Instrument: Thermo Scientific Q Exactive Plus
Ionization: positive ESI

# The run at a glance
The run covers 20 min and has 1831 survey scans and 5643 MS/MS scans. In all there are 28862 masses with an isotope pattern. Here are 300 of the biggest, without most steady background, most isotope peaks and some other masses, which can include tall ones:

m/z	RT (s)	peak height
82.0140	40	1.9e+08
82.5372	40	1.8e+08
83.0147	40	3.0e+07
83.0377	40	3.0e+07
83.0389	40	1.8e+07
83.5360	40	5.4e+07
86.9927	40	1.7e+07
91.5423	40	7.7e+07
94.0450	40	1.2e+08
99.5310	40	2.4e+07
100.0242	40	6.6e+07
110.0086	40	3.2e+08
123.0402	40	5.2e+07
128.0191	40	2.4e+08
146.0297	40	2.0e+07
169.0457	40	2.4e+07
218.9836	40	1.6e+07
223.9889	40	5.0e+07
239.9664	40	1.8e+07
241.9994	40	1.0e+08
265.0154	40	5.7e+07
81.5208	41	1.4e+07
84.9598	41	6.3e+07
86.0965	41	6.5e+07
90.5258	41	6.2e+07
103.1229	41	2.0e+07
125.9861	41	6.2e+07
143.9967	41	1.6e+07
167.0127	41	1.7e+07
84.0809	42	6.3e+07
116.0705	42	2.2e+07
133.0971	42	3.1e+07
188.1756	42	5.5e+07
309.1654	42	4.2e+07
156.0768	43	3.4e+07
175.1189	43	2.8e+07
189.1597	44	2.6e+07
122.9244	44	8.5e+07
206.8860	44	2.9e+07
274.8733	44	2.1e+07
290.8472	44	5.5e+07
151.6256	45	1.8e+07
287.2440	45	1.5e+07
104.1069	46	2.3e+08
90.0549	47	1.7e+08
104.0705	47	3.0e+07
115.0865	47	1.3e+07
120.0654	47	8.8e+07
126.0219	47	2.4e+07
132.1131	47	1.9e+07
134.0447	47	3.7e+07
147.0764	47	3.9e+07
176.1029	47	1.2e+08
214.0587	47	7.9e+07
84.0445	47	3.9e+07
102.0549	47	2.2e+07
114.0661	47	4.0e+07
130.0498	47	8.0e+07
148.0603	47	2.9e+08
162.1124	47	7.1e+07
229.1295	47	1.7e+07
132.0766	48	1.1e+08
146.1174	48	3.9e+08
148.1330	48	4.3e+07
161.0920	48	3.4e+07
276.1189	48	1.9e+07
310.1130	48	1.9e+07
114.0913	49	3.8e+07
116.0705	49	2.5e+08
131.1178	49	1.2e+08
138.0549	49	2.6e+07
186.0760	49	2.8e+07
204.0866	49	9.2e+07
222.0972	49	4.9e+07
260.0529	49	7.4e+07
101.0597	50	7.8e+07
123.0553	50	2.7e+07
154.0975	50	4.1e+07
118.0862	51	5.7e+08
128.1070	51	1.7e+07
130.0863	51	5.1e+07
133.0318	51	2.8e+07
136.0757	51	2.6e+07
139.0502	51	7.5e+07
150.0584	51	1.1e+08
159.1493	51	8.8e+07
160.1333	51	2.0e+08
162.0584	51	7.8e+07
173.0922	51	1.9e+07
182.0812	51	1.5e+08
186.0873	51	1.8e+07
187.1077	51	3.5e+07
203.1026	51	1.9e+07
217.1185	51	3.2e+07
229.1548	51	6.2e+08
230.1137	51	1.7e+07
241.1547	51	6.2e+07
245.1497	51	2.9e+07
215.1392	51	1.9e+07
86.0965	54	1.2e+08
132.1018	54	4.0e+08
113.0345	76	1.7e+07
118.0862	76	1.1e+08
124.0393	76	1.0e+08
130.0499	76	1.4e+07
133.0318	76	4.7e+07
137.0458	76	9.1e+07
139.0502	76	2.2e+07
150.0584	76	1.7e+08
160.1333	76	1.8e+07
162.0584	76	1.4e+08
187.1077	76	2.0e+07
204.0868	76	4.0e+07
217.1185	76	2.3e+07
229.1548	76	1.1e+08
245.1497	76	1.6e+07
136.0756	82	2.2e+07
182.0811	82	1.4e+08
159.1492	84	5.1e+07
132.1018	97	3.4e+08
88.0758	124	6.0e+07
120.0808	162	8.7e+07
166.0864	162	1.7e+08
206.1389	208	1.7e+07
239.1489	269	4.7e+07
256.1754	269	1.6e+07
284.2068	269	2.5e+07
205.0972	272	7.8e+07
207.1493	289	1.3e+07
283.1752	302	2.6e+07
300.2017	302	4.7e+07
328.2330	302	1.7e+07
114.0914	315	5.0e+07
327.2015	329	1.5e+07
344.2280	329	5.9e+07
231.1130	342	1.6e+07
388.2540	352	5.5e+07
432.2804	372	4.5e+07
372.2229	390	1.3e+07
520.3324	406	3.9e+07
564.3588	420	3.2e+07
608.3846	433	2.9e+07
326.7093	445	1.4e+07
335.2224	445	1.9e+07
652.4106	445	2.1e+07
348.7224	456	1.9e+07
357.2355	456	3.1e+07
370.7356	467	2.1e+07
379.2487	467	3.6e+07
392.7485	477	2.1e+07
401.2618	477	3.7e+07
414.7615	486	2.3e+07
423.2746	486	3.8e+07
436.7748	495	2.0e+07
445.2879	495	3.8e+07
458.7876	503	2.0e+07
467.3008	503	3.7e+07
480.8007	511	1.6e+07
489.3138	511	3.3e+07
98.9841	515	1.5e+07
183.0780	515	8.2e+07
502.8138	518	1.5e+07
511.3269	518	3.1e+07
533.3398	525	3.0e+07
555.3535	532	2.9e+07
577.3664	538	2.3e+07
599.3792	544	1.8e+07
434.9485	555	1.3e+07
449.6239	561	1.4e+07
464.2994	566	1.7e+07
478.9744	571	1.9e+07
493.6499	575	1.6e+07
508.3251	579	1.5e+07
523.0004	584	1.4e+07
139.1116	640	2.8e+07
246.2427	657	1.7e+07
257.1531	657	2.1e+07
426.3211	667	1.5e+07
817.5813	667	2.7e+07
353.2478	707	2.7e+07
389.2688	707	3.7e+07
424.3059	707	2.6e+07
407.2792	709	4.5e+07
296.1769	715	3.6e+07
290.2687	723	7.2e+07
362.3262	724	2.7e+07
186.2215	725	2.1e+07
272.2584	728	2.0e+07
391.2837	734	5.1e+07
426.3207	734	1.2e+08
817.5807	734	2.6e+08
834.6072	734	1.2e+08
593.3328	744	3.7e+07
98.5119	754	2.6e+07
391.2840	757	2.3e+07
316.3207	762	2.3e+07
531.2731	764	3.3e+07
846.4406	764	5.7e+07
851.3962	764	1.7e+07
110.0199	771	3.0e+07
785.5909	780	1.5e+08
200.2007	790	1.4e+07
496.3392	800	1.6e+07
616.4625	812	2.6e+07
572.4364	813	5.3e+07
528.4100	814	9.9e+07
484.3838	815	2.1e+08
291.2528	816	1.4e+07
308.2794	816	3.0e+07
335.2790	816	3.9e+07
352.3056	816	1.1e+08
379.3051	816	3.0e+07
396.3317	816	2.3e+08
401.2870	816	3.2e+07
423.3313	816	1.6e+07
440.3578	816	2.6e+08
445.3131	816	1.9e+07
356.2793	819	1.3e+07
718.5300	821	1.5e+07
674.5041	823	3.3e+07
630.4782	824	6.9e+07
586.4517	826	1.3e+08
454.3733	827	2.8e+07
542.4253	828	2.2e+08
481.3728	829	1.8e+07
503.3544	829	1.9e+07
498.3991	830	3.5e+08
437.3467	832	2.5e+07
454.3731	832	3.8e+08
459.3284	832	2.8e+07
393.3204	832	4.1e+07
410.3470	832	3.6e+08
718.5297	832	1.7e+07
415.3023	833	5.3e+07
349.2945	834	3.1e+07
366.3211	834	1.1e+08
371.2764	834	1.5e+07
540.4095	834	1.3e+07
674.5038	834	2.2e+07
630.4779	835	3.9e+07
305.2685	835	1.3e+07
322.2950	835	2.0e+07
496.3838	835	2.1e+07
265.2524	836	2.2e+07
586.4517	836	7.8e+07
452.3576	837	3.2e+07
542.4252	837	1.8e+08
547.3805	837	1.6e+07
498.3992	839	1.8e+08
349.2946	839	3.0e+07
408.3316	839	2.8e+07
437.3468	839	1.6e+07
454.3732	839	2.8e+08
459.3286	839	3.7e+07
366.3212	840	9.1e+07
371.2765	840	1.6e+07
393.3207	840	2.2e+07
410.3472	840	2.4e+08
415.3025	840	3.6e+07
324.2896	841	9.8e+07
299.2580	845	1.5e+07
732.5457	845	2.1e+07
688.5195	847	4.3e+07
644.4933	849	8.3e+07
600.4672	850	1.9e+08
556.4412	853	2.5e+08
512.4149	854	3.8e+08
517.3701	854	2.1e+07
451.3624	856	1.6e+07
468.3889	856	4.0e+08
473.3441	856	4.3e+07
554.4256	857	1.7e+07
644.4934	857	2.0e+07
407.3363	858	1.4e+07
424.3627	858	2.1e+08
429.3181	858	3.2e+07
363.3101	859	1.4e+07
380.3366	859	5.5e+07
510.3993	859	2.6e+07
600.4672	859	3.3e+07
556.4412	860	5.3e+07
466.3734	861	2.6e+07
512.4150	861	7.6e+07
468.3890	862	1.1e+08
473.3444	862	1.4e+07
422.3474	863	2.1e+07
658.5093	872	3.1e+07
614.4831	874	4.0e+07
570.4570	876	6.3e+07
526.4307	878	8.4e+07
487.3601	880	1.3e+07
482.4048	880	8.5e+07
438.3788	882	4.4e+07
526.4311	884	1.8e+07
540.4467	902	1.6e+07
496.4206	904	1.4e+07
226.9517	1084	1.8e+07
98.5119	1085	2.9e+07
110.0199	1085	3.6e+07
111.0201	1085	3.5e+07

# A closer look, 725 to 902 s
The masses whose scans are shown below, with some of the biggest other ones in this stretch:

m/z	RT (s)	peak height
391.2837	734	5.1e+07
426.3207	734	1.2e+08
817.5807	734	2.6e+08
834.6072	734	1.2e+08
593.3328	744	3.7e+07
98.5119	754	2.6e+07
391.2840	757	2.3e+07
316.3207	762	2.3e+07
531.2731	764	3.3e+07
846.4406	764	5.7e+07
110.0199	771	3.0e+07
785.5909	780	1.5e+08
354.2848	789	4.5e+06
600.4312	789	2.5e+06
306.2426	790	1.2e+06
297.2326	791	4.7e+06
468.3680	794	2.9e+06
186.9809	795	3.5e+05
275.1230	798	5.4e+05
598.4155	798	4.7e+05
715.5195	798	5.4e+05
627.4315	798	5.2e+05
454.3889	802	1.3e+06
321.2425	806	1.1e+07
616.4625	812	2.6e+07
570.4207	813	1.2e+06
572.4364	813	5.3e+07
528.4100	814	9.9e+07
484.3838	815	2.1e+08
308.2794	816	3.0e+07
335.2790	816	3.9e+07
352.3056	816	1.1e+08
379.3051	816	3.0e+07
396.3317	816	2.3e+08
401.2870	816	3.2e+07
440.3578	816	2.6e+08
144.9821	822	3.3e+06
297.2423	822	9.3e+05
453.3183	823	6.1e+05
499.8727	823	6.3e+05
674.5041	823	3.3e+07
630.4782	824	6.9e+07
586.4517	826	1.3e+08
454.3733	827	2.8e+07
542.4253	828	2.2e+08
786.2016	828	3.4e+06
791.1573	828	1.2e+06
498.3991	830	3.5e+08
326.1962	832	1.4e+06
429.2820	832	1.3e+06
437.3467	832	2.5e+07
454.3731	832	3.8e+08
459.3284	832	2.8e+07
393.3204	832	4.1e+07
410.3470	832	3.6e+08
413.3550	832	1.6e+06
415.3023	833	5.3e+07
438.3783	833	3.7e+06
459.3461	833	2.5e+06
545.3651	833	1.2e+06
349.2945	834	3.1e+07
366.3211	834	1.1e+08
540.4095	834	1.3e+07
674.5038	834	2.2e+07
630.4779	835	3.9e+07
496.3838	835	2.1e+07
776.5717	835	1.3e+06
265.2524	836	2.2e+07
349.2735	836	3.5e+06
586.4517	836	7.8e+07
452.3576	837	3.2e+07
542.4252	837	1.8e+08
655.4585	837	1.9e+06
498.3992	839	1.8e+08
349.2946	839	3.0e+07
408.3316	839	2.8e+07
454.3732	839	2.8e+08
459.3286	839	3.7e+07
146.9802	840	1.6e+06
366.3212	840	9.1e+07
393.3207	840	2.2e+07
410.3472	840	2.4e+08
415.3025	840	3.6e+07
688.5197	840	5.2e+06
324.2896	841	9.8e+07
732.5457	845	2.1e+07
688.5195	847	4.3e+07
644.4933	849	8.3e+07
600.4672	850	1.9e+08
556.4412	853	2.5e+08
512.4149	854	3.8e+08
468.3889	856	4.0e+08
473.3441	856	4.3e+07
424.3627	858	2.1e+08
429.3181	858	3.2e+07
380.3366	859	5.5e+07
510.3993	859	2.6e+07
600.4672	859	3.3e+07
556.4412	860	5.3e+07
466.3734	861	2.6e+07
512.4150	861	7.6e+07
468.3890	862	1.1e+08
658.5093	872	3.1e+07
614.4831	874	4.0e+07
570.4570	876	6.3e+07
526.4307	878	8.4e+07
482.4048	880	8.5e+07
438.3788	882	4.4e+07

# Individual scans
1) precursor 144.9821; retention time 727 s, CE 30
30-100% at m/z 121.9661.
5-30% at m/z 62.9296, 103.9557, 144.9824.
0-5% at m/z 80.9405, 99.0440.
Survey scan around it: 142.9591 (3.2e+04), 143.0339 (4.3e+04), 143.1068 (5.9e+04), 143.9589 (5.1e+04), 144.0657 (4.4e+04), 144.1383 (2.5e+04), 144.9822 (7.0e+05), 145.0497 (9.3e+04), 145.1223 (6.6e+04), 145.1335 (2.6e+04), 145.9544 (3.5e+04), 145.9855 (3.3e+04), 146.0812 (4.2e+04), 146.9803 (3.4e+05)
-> Reads as inorganic or metal-containing ion.

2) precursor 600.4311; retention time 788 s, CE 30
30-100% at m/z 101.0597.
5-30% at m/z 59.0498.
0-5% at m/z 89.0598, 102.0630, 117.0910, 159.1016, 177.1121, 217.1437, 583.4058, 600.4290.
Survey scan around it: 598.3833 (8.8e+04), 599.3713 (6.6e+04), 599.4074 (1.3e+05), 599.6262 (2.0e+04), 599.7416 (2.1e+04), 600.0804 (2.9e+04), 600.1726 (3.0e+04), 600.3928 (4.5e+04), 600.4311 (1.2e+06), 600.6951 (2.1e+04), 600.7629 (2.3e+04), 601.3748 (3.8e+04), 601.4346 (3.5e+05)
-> Ion formula probably C29H62NO11+.
Assigned peaks:
  600.4290: C29H62NO11+ (precursor)
  217.1437: C11H21O4+
  101.0597: C5H9O2+
  59.0498: C3H7O+
Possible structures for C29H58O11 [M+NH4]+ (probability):
  CC(=O)OCC(C)OCC(C)OCC(C)OCC(C)OCC(C)OCC(C)OCC(C)OCC(C)OCC(C)O (in silico) (0.09)
  CCC(=O)OCCOCC(C)OCC(C)OCC(C)OCC(C)OCC(C)OCC(C)OCC(C)OCC(C)O (in silico) (0.04)
  other (0.87)

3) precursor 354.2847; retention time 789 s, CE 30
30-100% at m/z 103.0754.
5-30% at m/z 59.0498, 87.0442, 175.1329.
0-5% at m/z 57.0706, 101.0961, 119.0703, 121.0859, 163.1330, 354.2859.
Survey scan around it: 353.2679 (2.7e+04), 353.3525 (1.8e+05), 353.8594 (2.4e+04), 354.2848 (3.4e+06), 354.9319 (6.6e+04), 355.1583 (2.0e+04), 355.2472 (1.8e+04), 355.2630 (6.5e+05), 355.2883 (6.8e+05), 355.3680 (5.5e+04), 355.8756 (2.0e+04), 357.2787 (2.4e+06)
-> Likely formula C17H36O6 ([M+NH4]+, ion C17H40NO6+).
Assigned peaks:
  354.2859: C17H40NO6+ (precursor)
  175.1329: C9H19O3+
  103.0754: C5H11O2+
  87.0442: C4H7O2+
  59.0498: C3H7O+
Possible structures for C17H36O6 [M+NH4]+ (probability):
  CCCCOCCOCCOCOCCOCCOCCCC (0.42)
  other (0.58)

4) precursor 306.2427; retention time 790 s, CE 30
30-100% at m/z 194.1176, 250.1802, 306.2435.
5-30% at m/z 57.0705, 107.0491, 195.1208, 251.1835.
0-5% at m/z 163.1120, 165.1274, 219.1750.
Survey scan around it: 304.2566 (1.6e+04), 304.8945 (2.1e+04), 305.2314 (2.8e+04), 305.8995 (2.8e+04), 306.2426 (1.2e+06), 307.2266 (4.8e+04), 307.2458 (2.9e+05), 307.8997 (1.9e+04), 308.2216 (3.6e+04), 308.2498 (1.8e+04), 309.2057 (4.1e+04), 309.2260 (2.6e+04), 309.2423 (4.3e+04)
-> The ion is C19H32NO2+. Likely class: Benzene and substituted derivatives.
Assigned peaks:
  306.2435: C19H32NO2+ (precursor)
  250.1802: C15H24NO2+
  194.1176: C11H16NO2+
  107.0491: C7H7O+
  57.0705: C4H9+

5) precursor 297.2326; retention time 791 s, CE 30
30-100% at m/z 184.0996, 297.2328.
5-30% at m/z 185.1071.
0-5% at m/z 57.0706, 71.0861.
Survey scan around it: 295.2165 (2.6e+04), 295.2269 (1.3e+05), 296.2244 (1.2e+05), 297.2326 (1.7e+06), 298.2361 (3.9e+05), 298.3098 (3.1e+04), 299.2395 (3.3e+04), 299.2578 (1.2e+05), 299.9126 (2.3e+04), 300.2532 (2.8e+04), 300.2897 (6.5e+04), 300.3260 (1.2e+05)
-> C20H28N2, seen as [M+H]+. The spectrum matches N-(1-Methylheptyl)-N'-phenyl-1,4-benzenediamine, CCCCCCC(C)Nc1ccc(Nc2ccccc2)cc1 (MSI level 2).
Assigned peaks:
  297.2328: C20H29N2+ (precursor)
  185.1071: C12H13N2+ (*Nc1ccc(Nc2ccccc2)cc1)
  184.0996: C12H12N2+•
  71.0861: C5H11+ (*CCCCC)
  57.0706: C4H9+ (*CCCC)

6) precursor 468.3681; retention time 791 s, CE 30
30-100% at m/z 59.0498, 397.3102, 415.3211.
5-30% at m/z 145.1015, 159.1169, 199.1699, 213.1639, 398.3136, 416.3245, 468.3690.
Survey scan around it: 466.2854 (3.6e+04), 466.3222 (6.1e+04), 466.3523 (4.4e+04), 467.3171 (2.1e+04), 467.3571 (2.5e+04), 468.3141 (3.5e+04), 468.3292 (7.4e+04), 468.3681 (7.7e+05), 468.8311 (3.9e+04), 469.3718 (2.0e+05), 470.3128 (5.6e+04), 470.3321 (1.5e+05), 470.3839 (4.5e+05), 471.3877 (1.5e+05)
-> Formula C27H46O5, ion [M+NH4]+. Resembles trihydroxycholestanoic acid (CC(CCCC(C)C1CCC2C3C(O)CC4CC(O)CCC4(C)C3CC(O)C12C)C(=O)O) but not peak for peak; possibly an isomer.
Assigned peaks:
  468.3690: C27H50NO5+ (precursor)
  415.3211: C27H43O3+
  397.3102: C27H41O2+
  213.1639: C16H21+
  159.1169: C12H15+
  145.1015: C11H13+

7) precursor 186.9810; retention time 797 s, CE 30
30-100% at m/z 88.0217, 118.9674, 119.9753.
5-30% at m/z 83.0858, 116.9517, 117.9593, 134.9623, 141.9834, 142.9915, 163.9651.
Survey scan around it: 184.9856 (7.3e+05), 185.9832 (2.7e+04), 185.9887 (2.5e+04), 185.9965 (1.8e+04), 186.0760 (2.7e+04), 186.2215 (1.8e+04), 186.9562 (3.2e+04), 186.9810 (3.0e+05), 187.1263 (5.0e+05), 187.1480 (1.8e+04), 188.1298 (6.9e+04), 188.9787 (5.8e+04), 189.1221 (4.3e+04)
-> Reads as inorganic or metal-containing ion. A better scan would help confirm this. The spectrum may be mixed.

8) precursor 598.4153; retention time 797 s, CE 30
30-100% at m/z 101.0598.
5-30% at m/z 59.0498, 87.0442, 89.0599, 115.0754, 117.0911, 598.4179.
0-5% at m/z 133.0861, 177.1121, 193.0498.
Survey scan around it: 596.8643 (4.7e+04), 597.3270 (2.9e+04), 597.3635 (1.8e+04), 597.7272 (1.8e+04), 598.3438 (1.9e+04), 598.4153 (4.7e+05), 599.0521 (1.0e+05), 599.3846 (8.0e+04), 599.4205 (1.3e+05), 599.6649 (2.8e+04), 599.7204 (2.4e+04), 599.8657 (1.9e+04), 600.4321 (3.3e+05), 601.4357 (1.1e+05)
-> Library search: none. Candidate ion formulas, none certain: C29H60NO11+ 0.56. If right, neutral C29H56O11, [M+NH4]+. Assuming C29H60NO11+: assigned product ions: 117.0911 C6H13O2+, 115.0754 C6H11O2+, 101.0598 C5H9O2+, 89.0599 C4H9O2+, 87.0442 C4H7O2+, 59.0498 C3H7O+.

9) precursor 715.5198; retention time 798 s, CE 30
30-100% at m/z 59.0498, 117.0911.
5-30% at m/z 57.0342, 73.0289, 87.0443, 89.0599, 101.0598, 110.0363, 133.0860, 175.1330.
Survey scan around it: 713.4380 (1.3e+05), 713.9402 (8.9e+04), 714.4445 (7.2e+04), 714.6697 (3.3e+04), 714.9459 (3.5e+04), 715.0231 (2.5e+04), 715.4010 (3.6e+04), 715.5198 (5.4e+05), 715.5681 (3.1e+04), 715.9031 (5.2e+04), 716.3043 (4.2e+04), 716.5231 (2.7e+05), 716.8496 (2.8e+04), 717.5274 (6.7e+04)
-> [M+H]+ of C36H74O13, probably PPG (12), CC(O)COC(C)COC(C)COC(C)COC(C)COC(C)COC(C)COC(C)COC(C)COC(C)COC(C)COC(C)CO. Likely class: Organooxygen compounds.
Assigned peaks:
  175.1330: C9H19O3+
  117.0911: C6H13O2+
  101.0598: C5H9O2+
  89.0599: C4H9O2+ (*COC(C)CO)
  87.0443: C4H7O2+
  73.0289: C3H5O2+
  59.0498: C3H7O+
  57.0342: C3H5O+
Possible structures for C36H74O13 [M+H]+ (probability):
  PPG (12), CC(O)COC(C)COC(C)COC(C)COC(C)COC(C)COC(C)COC(C)COC(C)COC(C)COC(C)COC(C)CO (0.73)
  other (0.27)

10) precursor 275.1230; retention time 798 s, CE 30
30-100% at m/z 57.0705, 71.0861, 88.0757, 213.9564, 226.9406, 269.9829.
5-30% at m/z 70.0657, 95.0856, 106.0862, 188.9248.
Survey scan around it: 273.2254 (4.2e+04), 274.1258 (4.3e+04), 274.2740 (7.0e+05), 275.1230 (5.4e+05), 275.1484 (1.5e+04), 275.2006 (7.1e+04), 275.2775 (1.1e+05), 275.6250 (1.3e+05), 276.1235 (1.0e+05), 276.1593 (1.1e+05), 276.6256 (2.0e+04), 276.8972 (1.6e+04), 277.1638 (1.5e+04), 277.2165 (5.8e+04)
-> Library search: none. No confident formula. Fragments with one fitting formula: 106.0862 C4H12NO2+, 95.0856 C7H11+, 88.0757 C4H10NO+, 71.0861 C5H11+, 70.0657 C4H8N+, 57.0705 C4H9+. Commonly read as 70.0657 (proline immonium), though other structures fit.

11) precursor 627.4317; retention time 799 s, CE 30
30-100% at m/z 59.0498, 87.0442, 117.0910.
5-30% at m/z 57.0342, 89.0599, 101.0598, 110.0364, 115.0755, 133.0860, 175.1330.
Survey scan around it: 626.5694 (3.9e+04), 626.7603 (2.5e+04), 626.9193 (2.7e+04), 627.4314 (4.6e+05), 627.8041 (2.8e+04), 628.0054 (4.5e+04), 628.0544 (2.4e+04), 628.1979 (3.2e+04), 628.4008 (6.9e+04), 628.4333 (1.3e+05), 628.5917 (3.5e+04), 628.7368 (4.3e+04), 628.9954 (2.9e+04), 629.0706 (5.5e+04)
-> Ion formula probably C31H63O12+. This ion alone may not settle the call.
Assigned peaks:
  175.1330: C9H19O3+
  117.0910: C6H13O2+
  115.0755: C6H11O2+
  101.0598: C5H9O2+
  89.0599: C4H9O2+
  87.0442: C4H7O2+
  59.0498: C3H7O+
  57.0342: C3H5O+

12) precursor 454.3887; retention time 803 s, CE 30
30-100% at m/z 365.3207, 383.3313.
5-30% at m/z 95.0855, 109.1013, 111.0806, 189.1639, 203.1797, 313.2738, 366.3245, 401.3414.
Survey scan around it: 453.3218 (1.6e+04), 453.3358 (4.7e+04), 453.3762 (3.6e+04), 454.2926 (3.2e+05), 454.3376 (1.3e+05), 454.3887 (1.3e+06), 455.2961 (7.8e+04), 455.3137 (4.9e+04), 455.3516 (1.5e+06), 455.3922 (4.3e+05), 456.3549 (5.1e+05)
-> Likely formula C27H48O4 ([M+NH4]+, ion C27H52NO4+). Likely class: Steroids and steroid derivatives.
Assigned peaks:
  401.3414: C27H45O2+
  383.3313: C27H43O+
  365.3207: C27H41+
  313.2738: C19H37O3+
  203.1797: C15H23+
  189.1639: C14H21+
  111.0806: C7H11O+
  109.1013: C8H13+
  95.0855: C7H11+
Possible structures for C27H48O4 [M+NH4]+ (probability):
  Cholestane-3,7,12,25-tetrol, CC(CCCC(C)(C)O)C1CCC2C3C(O)CC4CC(O)CCC4(C)C3CC(O)C12C (0.11)
  5beta-cholestane-3alpha,7alpha,12alpha,26-tetrol, CC(CO)CCCC(C)C1CCC2C3C(O)CC4CC(O)CCC4(C)C3CC(O)C12C (0.08)
  5beta-cholestane-3alpha,7alpha,12alpha,24-tetrol, CC(C)C(O)CCC(C)C1CCC2C3C(O)CC4CC(O)CCC4(C)C3CC(O)C12C (0.05)
  5beta-Cholestane-3alpha,7alpha,12alpha,23-tetrol, CC(C)CC(O)CC(C)C1CCC2C3C(O)CC4CC(O)CCC4(C)C3CC(O)C12C (0.03)
  other (0.73)

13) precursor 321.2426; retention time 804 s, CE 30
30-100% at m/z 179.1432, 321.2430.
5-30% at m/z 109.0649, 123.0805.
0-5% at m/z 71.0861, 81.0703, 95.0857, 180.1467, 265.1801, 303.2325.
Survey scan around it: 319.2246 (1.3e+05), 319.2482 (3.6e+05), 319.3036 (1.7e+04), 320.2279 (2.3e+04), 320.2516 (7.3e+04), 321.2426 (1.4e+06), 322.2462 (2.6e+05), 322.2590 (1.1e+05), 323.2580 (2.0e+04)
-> Tentatively the lipid FA 20:4;O (C20H32O3, [M+H]+).
Assigned peaks:
  321.2430: C20H33O3+ (precursor)
  265.1801: C16H25O3+
  179.1432: C12H19O+
  123.0805: C8H11O+
  109.0649: C7H9O+
  95.0857: C7H11+
  71.0861: C5H11+

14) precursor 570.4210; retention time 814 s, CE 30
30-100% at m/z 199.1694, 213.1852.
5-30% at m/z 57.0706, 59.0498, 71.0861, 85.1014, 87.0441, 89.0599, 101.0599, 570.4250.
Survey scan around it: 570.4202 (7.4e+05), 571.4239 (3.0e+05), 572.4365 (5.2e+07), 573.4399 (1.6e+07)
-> Ion formula probably C28H60NO10+. This spectrum alone may not be enough to confirm it.
Assigned peaks:
  570.4250: C28H60NO10+ (precursor)
  213.1852: C13H25O2+
  199.1694: C12H23O2+
  101.0599: C5H9O2+
  89.0599: C4H9O2+
  87.0441: C4H7O2+
  85.1014: C6H13+
  71.0861: C5H11+
  59.0498: C3H7O+
  57.0706: C4H9+

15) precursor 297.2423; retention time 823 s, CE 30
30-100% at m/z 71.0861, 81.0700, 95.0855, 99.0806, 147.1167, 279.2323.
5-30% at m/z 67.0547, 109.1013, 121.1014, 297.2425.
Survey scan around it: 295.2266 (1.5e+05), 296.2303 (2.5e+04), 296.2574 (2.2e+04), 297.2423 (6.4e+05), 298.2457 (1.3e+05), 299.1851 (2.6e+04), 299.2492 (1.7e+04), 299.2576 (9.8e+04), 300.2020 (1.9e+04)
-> Tentatively the lipid FA 18:2;O (C18H32O3, [M+H]+).
Assigned peaks:
  297.2425: C18H33O3+ (precursor)
  279.2323: C18H31O2+
  147.1167: C11H15+
  121.1014: C9H13+
  109.1013: C8H13+
  99.0806: C6H11O+
  95.0855: C7H11+
  81.0700: C6H9+
  71.0861: C5H11+
  67.0547: C5H7+

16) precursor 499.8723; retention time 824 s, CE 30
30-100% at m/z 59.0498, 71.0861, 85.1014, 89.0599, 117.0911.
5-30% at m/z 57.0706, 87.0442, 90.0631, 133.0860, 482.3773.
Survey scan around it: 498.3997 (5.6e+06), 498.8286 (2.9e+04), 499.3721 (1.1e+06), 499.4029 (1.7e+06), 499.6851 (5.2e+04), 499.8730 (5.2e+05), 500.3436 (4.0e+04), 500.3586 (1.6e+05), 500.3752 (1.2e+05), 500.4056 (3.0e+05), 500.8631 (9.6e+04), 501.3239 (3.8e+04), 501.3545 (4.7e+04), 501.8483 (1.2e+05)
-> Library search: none. No confident formula. Fragments with one fitting formula: 117.0911 C6H13O2+, 89.0599 C4H9O2+, 87.0442 C4H7O2+, 85.1014 C6H13+, 71.0861 C5H11+, 59.0498 C3H7O+. Commonly read as 89.0599 (polyethylene glycol unit), though other structures fit. The spectrum may be mixed.

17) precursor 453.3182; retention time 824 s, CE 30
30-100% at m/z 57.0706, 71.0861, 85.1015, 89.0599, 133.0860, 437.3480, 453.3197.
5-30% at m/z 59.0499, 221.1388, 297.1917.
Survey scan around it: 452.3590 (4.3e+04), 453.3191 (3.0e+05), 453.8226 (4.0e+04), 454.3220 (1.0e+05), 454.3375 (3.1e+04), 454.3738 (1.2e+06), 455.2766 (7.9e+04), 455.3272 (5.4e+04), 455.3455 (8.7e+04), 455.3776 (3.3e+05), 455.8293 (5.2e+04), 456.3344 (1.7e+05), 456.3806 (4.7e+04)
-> Ion formula probably C22H47NO6P+. The selected precursor is its M+1 isotope peak.

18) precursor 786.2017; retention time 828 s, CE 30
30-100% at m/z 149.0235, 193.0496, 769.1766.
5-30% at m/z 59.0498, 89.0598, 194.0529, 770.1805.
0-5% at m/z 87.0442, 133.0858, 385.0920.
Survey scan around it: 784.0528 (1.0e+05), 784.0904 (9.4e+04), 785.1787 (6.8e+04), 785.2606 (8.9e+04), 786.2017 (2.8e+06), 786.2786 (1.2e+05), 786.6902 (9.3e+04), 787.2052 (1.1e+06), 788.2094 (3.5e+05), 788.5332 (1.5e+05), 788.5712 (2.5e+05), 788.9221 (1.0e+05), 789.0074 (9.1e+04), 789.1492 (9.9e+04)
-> [M+NH4]+ of C40H32O16; best candidate, uncertain: O=C1OCCOC(=O)c2ccc(cc2)C(=O)OCCOC(=O)c2ccc(cc2)C(=O)OCCOC(=O)c2ccc(cc2)C(=O)OCCOC(=O)c2ccc1cc2.
Assigned peaks:
  769.1766: C40H33O16+
  385.0920: C20H17O8+
  193.0496: C10H9O4+
  149.0235: C8H5O3+
  89.0598: C4H9O2+
  87.0442: C4H7O2+
  59.0498: C3H7O+
Possible structures for C40H32O16 [M+NH4]+ (probability):
  O=C1OCCOC(=O)c2ccc(cc2)C(=O)OCCOC(=O)c2ccc(cc2)C(=O)OCCOC(=O)c2ccc(cc2)C(=O)OCCOC(=O)c2ccc1cc2 (0.50)
  other (0.50)

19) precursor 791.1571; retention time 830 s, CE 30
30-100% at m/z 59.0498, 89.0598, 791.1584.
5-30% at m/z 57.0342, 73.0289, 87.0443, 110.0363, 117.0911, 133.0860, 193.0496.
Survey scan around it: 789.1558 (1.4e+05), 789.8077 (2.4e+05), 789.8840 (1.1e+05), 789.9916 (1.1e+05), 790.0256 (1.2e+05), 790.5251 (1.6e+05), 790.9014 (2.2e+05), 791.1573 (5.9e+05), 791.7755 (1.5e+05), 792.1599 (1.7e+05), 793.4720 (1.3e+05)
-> Comes out with scan 18, and the two masses fit one molecule, C40H32O16, as [M+NH4]+ there and [M+Na]+ here. [M+Na]+ of C40H32O16; best candidate, uncertain: O=C1OCCOC(=O)c2ccc(cc2)C(=O)OCCOC(=O)c2ccc(cc2)C(=O)OCCOC(=O)c2ccc(cc2)C(=O)OCCOC(=O)c2ccc1cc2. This ion alone may not settle the call.
Assigned peaks:
  791.1584: C40H32NaO16+ (precursor)
  193.0496: C10H9O4+
  117.0911: C6H13O2+
  110.0363: C6H6O2+•
  89.0598: C4H9O2+
  87.0443: C4H7O2+
  73.0289: C3H5O2+
  59.0498: C3H7O+
  57.0342: C3H5O+

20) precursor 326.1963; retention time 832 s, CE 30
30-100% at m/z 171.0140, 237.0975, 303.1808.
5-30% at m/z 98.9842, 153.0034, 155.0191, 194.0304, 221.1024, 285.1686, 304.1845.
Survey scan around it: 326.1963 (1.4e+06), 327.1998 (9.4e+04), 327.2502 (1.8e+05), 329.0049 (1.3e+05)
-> Ion formula probably C17H28NO5+. This spectrum alone may not be enough to confirm it. Some main peaks are unassigned, so the spectrum may be mixed.

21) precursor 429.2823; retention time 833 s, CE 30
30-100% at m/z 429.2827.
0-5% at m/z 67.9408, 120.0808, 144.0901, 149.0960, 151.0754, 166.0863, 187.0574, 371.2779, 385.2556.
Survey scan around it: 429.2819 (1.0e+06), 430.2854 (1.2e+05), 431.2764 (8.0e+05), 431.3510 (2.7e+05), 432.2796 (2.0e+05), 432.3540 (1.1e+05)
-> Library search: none. No confident formula. Fragments with one fitting formula: 149.0960 C10H13O+, 120.0808 C8H10N+. Commonly read as 120.0808 (phenylalanine immonium), though other structures fit.

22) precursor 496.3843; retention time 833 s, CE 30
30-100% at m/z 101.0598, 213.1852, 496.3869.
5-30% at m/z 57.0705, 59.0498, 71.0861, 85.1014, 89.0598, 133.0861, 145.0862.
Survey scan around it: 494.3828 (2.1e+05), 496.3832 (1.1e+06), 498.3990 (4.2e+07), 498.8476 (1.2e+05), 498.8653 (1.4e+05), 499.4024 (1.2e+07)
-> Likely formula C25H50O8 ([M+NH4]+, ion C25H54NO8+).
Assigned peaks:
  496.3869: C25H54NO8+ (precursor)
  213.1852: C13H25O2+
  145.0862: C7H13O3+
  101.0598: C5H9O2+
  89.0598: C4H9O2+
  85.1014: C6H13+
  71.0861: C5H11+
  59.0498: C3H7O+
  57.0705: C4H9+
Possible structures for C25H50O8 [M+NH4]+ (probability):
  CCCCCCCCCCOCCOCCOCCOCCOCCOCCOCC(C)=O (0.27)
  CCCCCCCCCCOCCOCCOCCOCCOCCOCCC(=O)OCC (0.04)
  other (0.69)

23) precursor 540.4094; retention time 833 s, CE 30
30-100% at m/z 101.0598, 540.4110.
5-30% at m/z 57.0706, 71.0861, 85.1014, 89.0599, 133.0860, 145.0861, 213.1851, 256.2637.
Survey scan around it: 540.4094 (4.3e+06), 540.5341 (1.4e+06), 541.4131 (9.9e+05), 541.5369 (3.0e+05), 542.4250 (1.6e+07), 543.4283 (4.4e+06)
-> Ion formula probably C27H58NO9+.
Assigned peaks:
  540.4110: C27H58NO9+ (precursor)
  256.2637: C16H34NO+
  213.1851: C13H25O2+
  145.0861: C7H13O3+
  101.0598: C5H9O2+
  89.0599: C4H9O2+
  85.1014: C6H13+
  71.0861: C5H11+
  57.0706: C4H9+
Possible structures for C27H54O9 [M+NH4]+ (probability):
  CCCCCCCCCCOCCOCCOCCOCCOCCOCCOCCOCC(C)=O (0.39)
  other (0.61)

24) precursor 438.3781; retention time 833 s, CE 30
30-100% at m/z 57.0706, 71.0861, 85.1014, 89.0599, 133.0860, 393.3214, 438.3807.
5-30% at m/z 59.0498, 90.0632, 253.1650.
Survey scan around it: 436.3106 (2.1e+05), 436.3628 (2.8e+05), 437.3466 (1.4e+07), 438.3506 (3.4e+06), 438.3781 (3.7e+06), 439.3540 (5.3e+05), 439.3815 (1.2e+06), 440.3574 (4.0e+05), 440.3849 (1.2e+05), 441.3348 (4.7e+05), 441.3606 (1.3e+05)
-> Ion formula probably C23H52NO6+.
Assigned peaks:
  438.3807: C23H52NO6+ (precursor)
  393.3214: C21H45O6+
  253.1650: C11H25O6+
  85.1014: C6H13+
  71.0861: C5H11+
  59.0498: C3H7O+
  57.0706: C4H9+
Possible structures for C23H48O6 [M+NH4]+ (probability):
  2-[2-[2-[2-(2-tridecoxyethoxy)ethoxy]ethoxy]ethoxy]ethanol, CCCCCCCCCCCCCOCCOCCOCCOCCOCCO (0.39)
  other (0.61)

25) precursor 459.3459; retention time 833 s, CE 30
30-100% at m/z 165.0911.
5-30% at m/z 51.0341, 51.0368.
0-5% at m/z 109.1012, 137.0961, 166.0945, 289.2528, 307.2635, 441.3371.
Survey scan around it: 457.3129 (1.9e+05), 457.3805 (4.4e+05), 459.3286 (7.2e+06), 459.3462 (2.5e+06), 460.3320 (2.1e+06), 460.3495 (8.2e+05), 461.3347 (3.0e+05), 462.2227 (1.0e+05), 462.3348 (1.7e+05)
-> Likely formula C29H46O4 ([M+H]+, ion C29H47O4+). Likely class: Prenol lipids. The spectrum may be mixed.
Assigned peaks:
  441.3371: C29H45O3+
  307.2635: C20H35O2+
  289.2528: C20H33O+
  165.0911: C10H13O2+

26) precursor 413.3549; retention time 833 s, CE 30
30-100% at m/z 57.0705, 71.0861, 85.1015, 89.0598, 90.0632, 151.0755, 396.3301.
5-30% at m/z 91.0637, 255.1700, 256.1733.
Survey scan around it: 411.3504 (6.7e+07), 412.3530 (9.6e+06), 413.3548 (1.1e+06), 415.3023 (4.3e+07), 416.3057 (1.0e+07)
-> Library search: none. No confident formula. Fragments with one fitting formula: 89.0598 C4H9O2+, 85.1015 C6H13+, 71.0861 C5H11+, 57.0705 C4H9+. Commonly read as 89.0598 (polyethylene glycol unit), though other structures fit.

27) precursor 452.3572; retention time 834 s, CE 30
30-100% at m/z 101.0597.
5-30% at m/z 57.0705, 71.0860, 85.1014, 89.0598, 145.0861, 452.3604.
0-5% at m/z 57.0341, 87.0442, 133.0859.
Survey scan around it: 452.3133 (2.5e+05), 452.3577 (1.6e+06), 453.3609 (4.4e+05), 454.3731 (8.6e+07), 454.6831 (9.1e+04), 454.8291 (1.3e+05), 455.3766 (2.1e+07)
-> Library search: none. Candidate ion formulas, none certain: C23H50NO7+ 0.46. Fragments with one fitting formula: 145.0861 C7H13O3+, 101.0597 C5H9O2+, 89.0598 C4H9O2+, 85.1014 C6H13+, 71.0860 C5H11+, 57.0705 C4H9+.

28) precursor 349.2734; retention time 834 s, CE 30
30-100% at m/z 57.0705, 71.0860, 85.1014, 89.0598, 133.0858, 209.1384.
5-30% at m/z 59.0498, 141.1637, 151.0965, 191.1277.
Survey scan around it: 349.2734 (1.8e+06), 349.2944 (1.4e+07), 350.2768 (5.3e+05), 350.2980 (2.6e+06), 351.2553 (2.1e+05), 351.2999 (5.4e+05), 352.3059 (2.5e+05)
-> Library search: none. No confident formula. Fragments with one fitting formula: 141.1637 C10H21+, 89.0598 C4H9O2+, 85.1014 C6H13+, 71.0860 C5H11+, 59.0498 C3H7O+, 57.0705 C4H9+. Commonly read as 89.0598 (polyethylene glycol unit), though other structures fit. The spectrum may be mixed.

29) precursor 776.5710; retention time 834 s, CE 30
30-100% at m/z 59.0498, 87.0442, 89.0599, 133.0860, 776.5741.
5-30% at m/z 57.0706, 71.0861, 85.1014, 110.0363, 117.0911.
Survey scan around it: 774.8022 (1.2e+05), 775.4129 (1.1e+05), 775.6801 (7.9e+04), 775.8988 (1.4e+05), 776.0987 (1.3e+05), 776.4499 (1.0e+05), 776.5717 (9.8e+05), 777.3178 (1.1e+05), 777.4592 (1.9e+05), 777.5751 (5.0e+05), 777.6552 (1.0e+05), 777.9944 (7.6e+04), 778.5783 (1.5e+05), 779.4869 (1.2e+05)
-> Likely formula C38H78O14 ([M+NH4]+, ion C38H82NO14+). Likely class: Organooxygen compounds. A better scan would help confirm this.
Assigned peaks:
  776.5741: C38H82NO14+ (precursor)
  117.0911: C6H13O2+
  110.0363: C6H6O2+•
  89.0599: C4H9O2+
  87.0442: C4H7O2+
  85.1014: C6H13+
  71.0861: C5H11+
  59.0498: C3H7O+
  57.0706: C4H9+
Possible structures for C38H78O14 [M+NH4]+ (probability):
  CCCCCCCCCCCCOCCOCCOCCOCCOCCOCCOCCOCCOCCOCCOCCOCCOCCO (0.38)
  other (0.62)

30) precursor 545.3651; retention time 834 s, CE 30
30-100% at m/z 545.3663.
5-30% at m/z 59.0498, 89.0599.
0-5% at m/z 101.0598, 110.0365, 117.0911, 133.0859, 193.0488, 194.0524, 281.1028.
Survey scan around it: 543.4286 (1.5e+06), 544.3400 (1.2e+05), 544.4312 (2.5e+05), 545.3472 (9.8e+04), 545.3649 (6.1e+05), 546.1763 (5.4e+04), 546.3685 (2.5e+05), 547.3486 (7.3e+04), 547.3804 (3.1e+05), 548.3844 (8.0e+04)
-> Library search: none. No confident formula. Fragments with one fitting formula: 117.0911 C6H13O2+, 101.0598 C5H9O2+, 89.0599 C4H9O2+, 59.0498 C3H7O+. Commonly read as 89.0599 (polyethylene glycol unit), though other structures fit.

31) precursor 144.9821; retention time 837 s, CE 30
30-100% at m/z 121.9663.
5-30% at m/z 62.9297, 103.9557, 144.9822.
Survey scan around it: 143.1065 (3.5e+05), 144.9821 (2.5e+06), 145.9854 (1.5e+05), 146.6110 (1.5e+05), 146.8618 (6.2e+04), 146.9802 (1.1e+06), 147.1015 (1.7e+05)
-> Reads as inorganic or metal-containing ion.

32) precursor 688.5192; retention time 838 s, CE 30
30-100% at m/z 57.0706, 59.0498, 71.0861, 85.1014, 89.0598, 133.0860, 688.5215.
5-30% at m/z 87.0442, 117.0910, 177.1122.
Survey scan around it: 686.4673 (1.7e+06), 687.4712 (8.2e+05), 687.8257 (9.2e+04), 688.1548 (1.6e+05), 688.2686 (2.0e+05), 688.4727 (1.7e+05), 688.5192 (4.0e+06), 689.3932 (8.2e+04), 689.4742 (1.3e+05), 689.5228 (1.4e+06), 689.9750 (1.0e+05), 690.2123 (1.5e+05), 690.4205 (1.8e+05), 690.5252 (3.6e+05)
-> Tentatively CCCCCCCCCCCCOCCOCCOCCOCCOCCOCCOCCOCCOCCOCCOCCO or a related isomer (C34H70O12, [M+NH4]+).
Assigned peaks:
  688.5215: C34H74NO12+ (precursor)
  177.1122: C8H17O4+
  117.0910: C6H13O2+
  89.0598: C4H9O2+
  87.0442: C4H7O2+
  85.1014: C6H13+
  71.0861: C5H11+
  59.0498: C3H7O+
  57.0706: C4H9+

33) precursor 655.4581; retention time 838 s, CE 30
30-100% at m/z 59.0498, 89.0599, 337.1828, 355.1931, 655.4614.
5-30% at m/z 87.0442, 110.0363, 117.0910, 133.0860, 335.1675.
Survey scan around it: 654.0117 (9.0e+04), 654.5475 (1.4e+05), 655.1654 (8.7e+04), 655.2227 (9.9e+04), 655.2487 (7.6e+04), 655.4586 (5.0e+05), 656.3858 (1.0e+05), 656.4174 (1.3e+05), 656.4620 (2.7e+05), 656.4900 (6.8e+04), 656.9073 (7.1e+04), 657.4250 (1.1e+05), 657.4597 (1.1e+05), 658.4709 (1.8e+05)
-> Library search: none. No confident formula. Fragments with one fitting formula: 117.0910 C6H13O2+, 89.0599 C4H9O2+, 87.0442 C4H7O2+, 59.0498 C3H7O+. Commonly read as 89.0599 (polyethylene glycol unit), though other structures fit.

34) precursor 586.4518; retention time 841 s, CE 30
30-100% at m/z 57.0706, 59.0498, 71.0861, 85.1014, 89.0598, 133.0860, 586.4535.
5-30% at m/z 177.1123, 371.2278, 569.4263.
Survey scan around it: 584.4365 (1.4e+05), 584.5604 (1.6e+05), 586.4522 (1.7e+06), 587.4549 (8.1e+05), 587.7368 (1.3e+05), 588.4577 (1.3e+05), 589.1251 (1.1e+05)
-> Tentatively CCCCCCCCCCCOCCOCCOCCOCCOCCOCCOCCOCCOCCO or a related isomer (C29H60O10, [M+NH4]+). Likely class: Organooxygen compounds.
Assigned peaks:
  586.4535: C29H64NO10+ (precursor)
  569.4263: C29H61O10+
  371.2278: C16H35O9+
  177.1123: C8H17O4+
  89.0598: C4H9O2+
  85.1014: C6H13+
  71.0861: C5H11+
  59.0498: C3H7O+
  57.0706: C4H9+

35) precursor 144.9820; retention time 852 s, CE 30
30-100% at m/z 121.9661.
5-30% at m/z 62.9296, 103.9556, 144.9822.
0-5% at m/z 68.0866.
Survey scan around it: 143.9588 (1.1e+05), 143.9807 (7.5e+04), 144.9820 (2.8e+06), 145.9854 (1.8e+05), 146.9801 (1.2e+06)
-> Reads as inorganic or metal-containing ion.

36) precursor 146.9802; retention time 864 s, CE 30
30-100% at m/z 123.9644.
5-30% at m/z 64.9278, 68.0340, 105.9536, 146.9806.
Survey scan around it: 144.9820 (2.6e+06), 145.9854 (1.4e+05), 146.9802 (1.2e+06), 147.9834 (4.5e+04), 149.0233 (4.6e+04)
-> Likely magnesium adduct ion: MgC2H4N2O2Cl+.

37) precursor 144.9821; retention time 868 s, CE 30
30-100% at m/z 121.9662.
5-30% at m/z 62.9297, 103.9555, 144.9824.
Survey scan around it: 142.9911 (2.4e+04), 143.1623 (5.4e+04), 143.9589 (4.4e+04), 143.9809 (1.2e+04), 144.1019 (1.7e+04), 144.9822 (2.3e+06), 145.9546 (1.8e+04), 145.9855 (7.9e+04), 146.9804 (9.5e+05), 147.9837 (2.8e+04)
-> Reads as inorganic or metal-containing ion.

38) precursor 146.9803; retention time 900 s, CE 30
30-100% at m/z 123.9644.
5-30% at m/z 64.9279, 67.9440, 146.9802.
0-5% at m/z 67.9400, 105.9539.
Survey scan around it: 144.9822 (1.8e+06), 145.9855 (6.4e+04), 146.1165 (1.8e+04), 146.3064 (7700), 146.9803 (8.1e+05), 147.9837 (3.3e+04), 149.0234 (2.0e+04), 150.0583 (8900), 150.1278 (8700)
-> Likely magnesium adduct ion: MgC2H4N2O2Cl+.

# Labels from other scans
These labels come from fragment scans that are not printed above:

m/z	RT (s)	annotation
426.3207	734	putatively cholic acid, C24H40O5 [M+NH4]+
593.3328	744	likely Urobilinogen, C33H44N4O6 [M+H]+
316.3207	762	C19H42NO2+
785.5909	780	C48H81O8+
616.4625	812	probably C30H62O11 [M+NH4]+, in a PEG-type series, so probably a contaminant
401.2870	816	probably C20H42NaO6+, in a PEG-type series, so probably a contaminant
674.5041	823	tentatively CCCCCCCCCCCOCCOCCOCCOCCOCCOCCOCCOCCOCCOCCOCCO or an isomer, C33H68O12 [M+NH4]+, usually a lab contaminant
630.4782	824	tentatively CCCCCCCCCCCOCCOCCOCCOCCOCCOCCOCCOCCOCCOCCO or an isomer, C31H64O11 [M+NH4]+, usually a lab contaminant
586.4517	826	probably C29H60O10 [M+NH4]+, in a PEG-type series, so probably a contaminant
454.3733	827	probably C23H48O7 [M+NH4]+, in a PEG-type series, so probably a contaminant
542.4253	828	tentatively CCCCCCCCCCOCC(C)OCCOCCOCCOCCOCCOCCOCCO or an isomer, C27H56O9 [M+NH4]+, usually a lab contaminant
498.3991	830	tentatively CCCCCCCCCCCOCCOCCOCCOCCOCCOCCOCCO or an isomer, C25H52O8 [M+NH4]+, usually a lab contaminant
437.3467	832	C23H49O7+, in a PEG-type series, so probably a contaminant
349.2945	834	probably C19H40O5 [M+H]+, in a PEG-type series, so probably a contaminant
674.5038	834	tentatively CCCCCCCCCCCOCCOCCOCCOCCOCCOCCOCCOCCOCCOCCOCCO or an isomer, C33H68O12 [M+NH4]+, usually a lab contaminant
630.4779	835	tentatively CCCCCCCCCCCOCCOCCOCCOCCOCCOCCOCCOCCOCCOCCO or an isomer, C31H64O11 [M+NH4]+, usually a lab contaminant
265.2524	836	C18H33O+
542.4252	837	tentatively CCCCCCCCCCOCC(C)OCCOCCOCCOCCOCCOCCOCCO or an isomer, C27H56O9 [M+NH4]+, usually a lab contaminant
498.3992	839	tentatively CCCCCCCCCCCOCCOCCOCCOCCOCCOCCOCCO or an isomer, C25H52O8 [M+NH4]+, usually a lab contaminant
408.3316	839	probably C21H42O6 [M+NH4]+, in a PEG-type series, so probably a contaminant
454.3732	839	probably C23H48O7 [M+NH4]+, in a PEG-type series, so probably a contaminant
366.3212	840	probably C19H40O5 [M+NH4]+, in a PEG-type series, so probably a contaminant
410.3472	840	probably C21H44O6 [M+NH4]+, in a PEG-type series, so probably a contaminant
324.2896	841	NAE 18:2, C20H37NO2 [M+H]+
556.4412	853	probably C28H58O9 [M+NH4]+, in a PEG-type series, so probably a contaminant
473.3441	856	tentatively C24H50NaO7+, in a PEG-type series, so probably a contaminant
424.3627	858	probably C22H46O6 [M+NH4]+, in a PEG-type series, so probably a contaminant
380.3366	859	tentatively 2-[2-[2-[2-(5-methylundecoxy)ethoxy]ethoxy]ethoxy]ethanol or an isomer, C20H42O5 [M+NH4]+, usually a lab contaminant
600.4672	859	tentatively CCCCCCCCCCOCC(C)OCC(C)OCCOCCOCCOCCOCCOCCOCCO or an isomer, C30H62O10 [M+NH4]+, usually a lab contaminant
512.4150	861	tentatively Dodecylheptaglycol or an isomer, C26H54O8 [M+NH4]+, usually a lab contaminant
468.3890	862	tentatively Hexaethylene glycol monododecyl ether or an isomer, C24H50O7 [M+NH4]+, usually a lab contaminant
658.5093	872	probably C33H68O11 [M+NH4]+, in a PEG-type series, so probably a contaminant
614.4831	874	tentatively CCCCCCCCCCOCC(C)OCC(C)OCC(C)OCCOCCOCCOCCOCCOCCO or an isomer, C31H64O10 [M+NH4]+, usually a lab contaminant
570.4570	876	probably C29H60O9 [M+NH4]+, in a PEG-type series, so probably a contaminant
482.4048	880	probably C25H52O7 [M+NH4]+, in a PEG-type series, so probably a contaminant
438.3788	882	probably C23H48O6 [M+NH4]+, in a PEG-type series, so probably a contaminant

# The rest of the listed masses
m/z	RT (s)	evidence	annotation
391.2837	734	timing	probably [M+H-H2O]+ of the molecule that gives 426.3207 (putatively cholic acid)
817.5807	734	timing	probably [2M+H]+ of the molecule that gives 426.3207 (putatively cholic acid)
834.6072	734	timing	probably [2M+NH4]+ of the molecule that gives 426.3207 (putatively cholic acid)
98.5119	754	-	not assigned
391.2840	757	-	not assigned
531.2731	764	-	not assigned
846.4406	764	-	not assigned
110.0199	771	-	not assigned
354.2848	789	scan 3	probably C17H36O6 [M+NH4]+
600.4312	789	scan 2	tentatively C29H62NO11+, in a PEG-type series, so probably a contaminant
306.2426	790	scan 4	C19H32NO2+
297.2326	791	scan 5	putatively N-(1-Methylheptyl)-N'-phenyl-1,4-benzenediamine, C20H28N2 [M+H]+
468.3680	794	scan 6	tentatively trihydroxycholestanoic acid or an isomer, C27H46O5 [M+NH4]+
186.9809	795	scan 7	probably an inorganic or metal-containing ion
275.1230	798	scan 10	not assigned
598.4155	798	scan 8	not assigned
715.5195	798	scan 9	likely PPG (12), C36H74O13 [M+H]+, usually a lab contaminant
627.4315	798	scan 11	tentatively C31H63O12+
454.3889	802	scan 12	probably C27H48O4 [M+NH4]+
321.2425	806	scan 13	tentatively FA 20:4;O, C20H32O3 [M+H]+
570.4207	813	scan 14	tentatively C28H60NO10+
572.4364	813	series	probably a PEG-type polymer or detergent, one of a series 44.026 Da apart in neutral mass
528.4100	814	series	probably a PEG-type polymer or detergent, one of a series 44.026 Da apart in neutral mass
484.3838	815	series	probably a PEG-type polymer or detergent, one of a series 44.026 Da apart in neutral mass
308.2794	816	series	probably a PEG-type polymer or detergent, one of a series 44.026 Da apart in neutral mass
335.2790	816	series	probably a PEG-type polymer or detergent, one of a series 44.026 Da apart in neutral mass
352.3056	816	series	probably a PEG-type polymer or detergent, one of a series 44.026 Da apart in neutral mass
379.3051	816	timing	probably [M+H]+ of the molecule that gives 401.2870 (C20H42O6), in a PEG-type series, so probably a contaminant
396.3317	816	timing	probably [M+NH4]+ of the molecule that gives 401.2870 (C20H42O6), in a PEG-type series, so probably a contaminant
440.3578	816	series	probably a PEG-type polymer or detergent, one of a series 44.026 Da apart in neutral mass
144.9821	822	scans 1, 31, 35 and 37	probably an inorganic or metal-containing ion
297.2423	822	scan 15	tentatively FA 18:2;O, C18H32O3 [M+H]+
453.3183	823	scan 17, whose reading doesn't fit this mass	not assigned
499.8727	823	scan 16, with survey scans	probably an isotope peak of 499.3718
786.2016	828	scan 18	tentatively O=C1OCCOC(=O)c2ccc(cc2)C(=O)OCCOC(=O)c2ccc(cc2)C(=O)OCCOC(=O)c2ccc(cc2)C(=O)OCCOC(=O)c2ccc1cc2, C40H32O16 [M+NH4]+, usually a lab contaminant
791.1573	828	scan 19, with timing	probably [M+Na]+ of the molecule that gives 786.2016 (C40H32O16), usually a lab contaminant
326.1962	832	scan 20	tentatively C17H28NO5+ (the spectrum may be mixed)
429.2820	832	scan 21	not assigned
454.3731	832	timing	probably [M+NH4]+ of the molecule that gives 437.3467 (C23H48O7), in a PEG-type series, so probably a contaminant
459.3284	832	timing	probably [M+Na]+ of the molecule that gives 437.3467 (C23H48O7), in a PEG-type series, so probably a contaminant
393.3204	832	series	probably a PEG-type polymer or detergent, one of a series 44.026 Da apart in neutral mass
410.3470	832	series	probably a PEG-type polymer or detergent, one of a series 44.026 Da apart in neutral mass
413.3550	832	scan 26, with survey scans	probably an isotope peak of 410.3470
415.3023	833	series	probably a PEG-type polymer or detergent, one of a series 44.026 Da apart in neutral mass
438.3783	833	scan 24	tentatively C23H52NO6+, in a PEG-type series, so probably a contaminant
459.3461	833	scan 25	probably C29H46O4 [M+H]+ (the spectrum may be mixed)
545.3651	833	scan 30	not assigned
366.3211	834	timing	probably [M+NH4]+ of the molecule that gives 349.2945 (C19H40O5), in a PEG-type series, so probably a contaminant
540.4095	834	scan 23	tentatively C27H58NO9+, in a PEG-type series, so probably a contaminant
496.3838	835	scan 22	probably C25H50O8 [M+NH4]+, in a PEG-type series, so probably a contaminant
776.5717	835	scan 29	probably C38H78O14 [M+NH4]+
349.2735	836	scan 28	not assigned
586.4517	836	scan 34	tentatively CCCCCCCCCCCOCCOCCOCCOCCOCCOCCOCCOCCOCCO or an isomer, C29H60O10 [M+NH4]+, usually a lab contaminant
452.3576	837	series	probably a PEG-type polymer or detergent, one of a series 44.026 Da apart in neutral mass
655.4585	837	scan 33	not assigned
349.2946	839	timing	probably [M+H]+ of the molecule that gives 366.3212 (C19H40O5), in a PEG-type series, so probably a contaminant
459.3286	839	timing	probably [M+Na]+ of the molecule that gives 454.3732 (C23H48O7), in a PEG-type series, so probably a contaminant
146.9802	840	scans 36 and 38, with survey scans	probably an isotope peak of 144.9821
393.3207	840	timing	probably [M+H]+ of the molecule that gives 410.3472 (C21H44O6), in a PEG-type series, so probably a contaminant
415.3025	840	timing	probably [M+Na]+ of the molecule that gives 410.3472 (C21H44O6), in a PEG-type series, so probably a contaminant
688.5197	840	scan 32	tentatively CCCCCCCCCCCCOCCOCCOCCOCCOCCOCCOCCOCCOCCOCCOCCO or an isomer, C34H70O12 [M+NH4]+, usually a lab contaminant
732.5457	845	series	probably a PEG-type polymer or detergent, one of a series 44.026 Da apart in neutral mass
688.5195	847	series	probably a PEG-type polymer or detergent, one of a series 44.026 Da apart in neutral mass
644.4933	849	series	probably a PEG-type polymer or detergent, one of a series 44.026 Da apart in neutral mass
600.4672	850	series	probably a PEG-type polymer or detergent, one of a series 44.026 Da apart in neutral mass
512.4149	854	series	probably a PEG-type polymer or detergent, one of a series 44.026 Da apart in neutral mass
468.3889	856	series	probably a PEG-type polymer or detergent, one of a series 44.026 Da apart in neutral mass
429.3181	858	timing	probably [M+Na]+ of the molecule that gives 424.3627 (C22H46O6), in a PEG-type series, so probably a contaminant
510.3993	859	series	probably a PEG-type polymer or detergent, one of a series 44.026 Da apart in neutral mass
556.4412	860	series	probably a PEG-type polymer or detergent, one of a series 44.026 Da apart in neutral mass
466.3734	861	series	probably a PEG-type polymer or detergent, one of a series 44.026 Da apart in neutral mass
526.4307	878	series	probably a PEG-type polymer or detergent, one of a series 44.026 Da apart in neutral mass

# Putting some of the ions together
- At 734 s, 4 masses probably come from one molecule, putatively cholic acid (C24H40O5): 426.3207 [M+NH4]+, 391.2837 [M+H-H2O]+, 817.5807 [2M+H]+ and 834.6072 [2M+NH4]+.
- At 816 s, 3 masses probably come from one molecule, C20H42O6, in a PEG-type series, so probably a contaminant: 401.2870 [M+Na]+, 379.3051 [M+H]+ and 396.3317 [M+NH4]+.
- At 828 s, 2 masses probably come from one molecule, tentatively O=C1OCCOC(=O)c2ccc(cc2)C(=O)OCCOC(=O)c2ccc(cc2)C(=O)OCCOC(=O)c2ccc(cc2)C(=O)OCCOC(=O)c2ccc1cc2 (C40H32O16), usually a lab contaminant: 786.2016 [M+NH4]+ and 791.1573 [M+Na]+.
- At 832 s, 3 masses probably come from one molecule, C23H48O7, in a PEG-type series, so probably a contaminant: 437.3467 [M+H]+, 459.3284 [M+Na]+ and 454.3731 [M+NH4]+.
- At 834 s, 2 masses probably come from one molecule, C19H40O5, in a PEG-type series, so probably a contaminant: 349.2945 [M+H]+ and 366.3211 [M+NH4]+.
- At 839 s, 2 masses probably come from one molecule, C23H48O7, in a PEG-type series, so probably a contaminant: 454.3732 [M+NH4]+ and 459.3286 [M+Na]+.
- At 840 s, 3 masses probably come from one molecule, C21H44O6, in a PEG-type series, so probably a contaminant: 410.3472 [M+NH4]+, 393.3207 [M+H]+ and 415.3025 [M+Na]+.
- At 840 s, 2 masses probably come from one molecule, C19H40O5, in a PEG-type series, so probably a contaminant: 366.3212 [M+NH4]+ and 349.2946 [M+H]+.
- At 858 s, 2 masses probably come from one molecule, C22H46O6, in a PEG-type series, so probably a contaminant: 424.3627 [M+NH4]+ and 429.3181 [M+Na]+.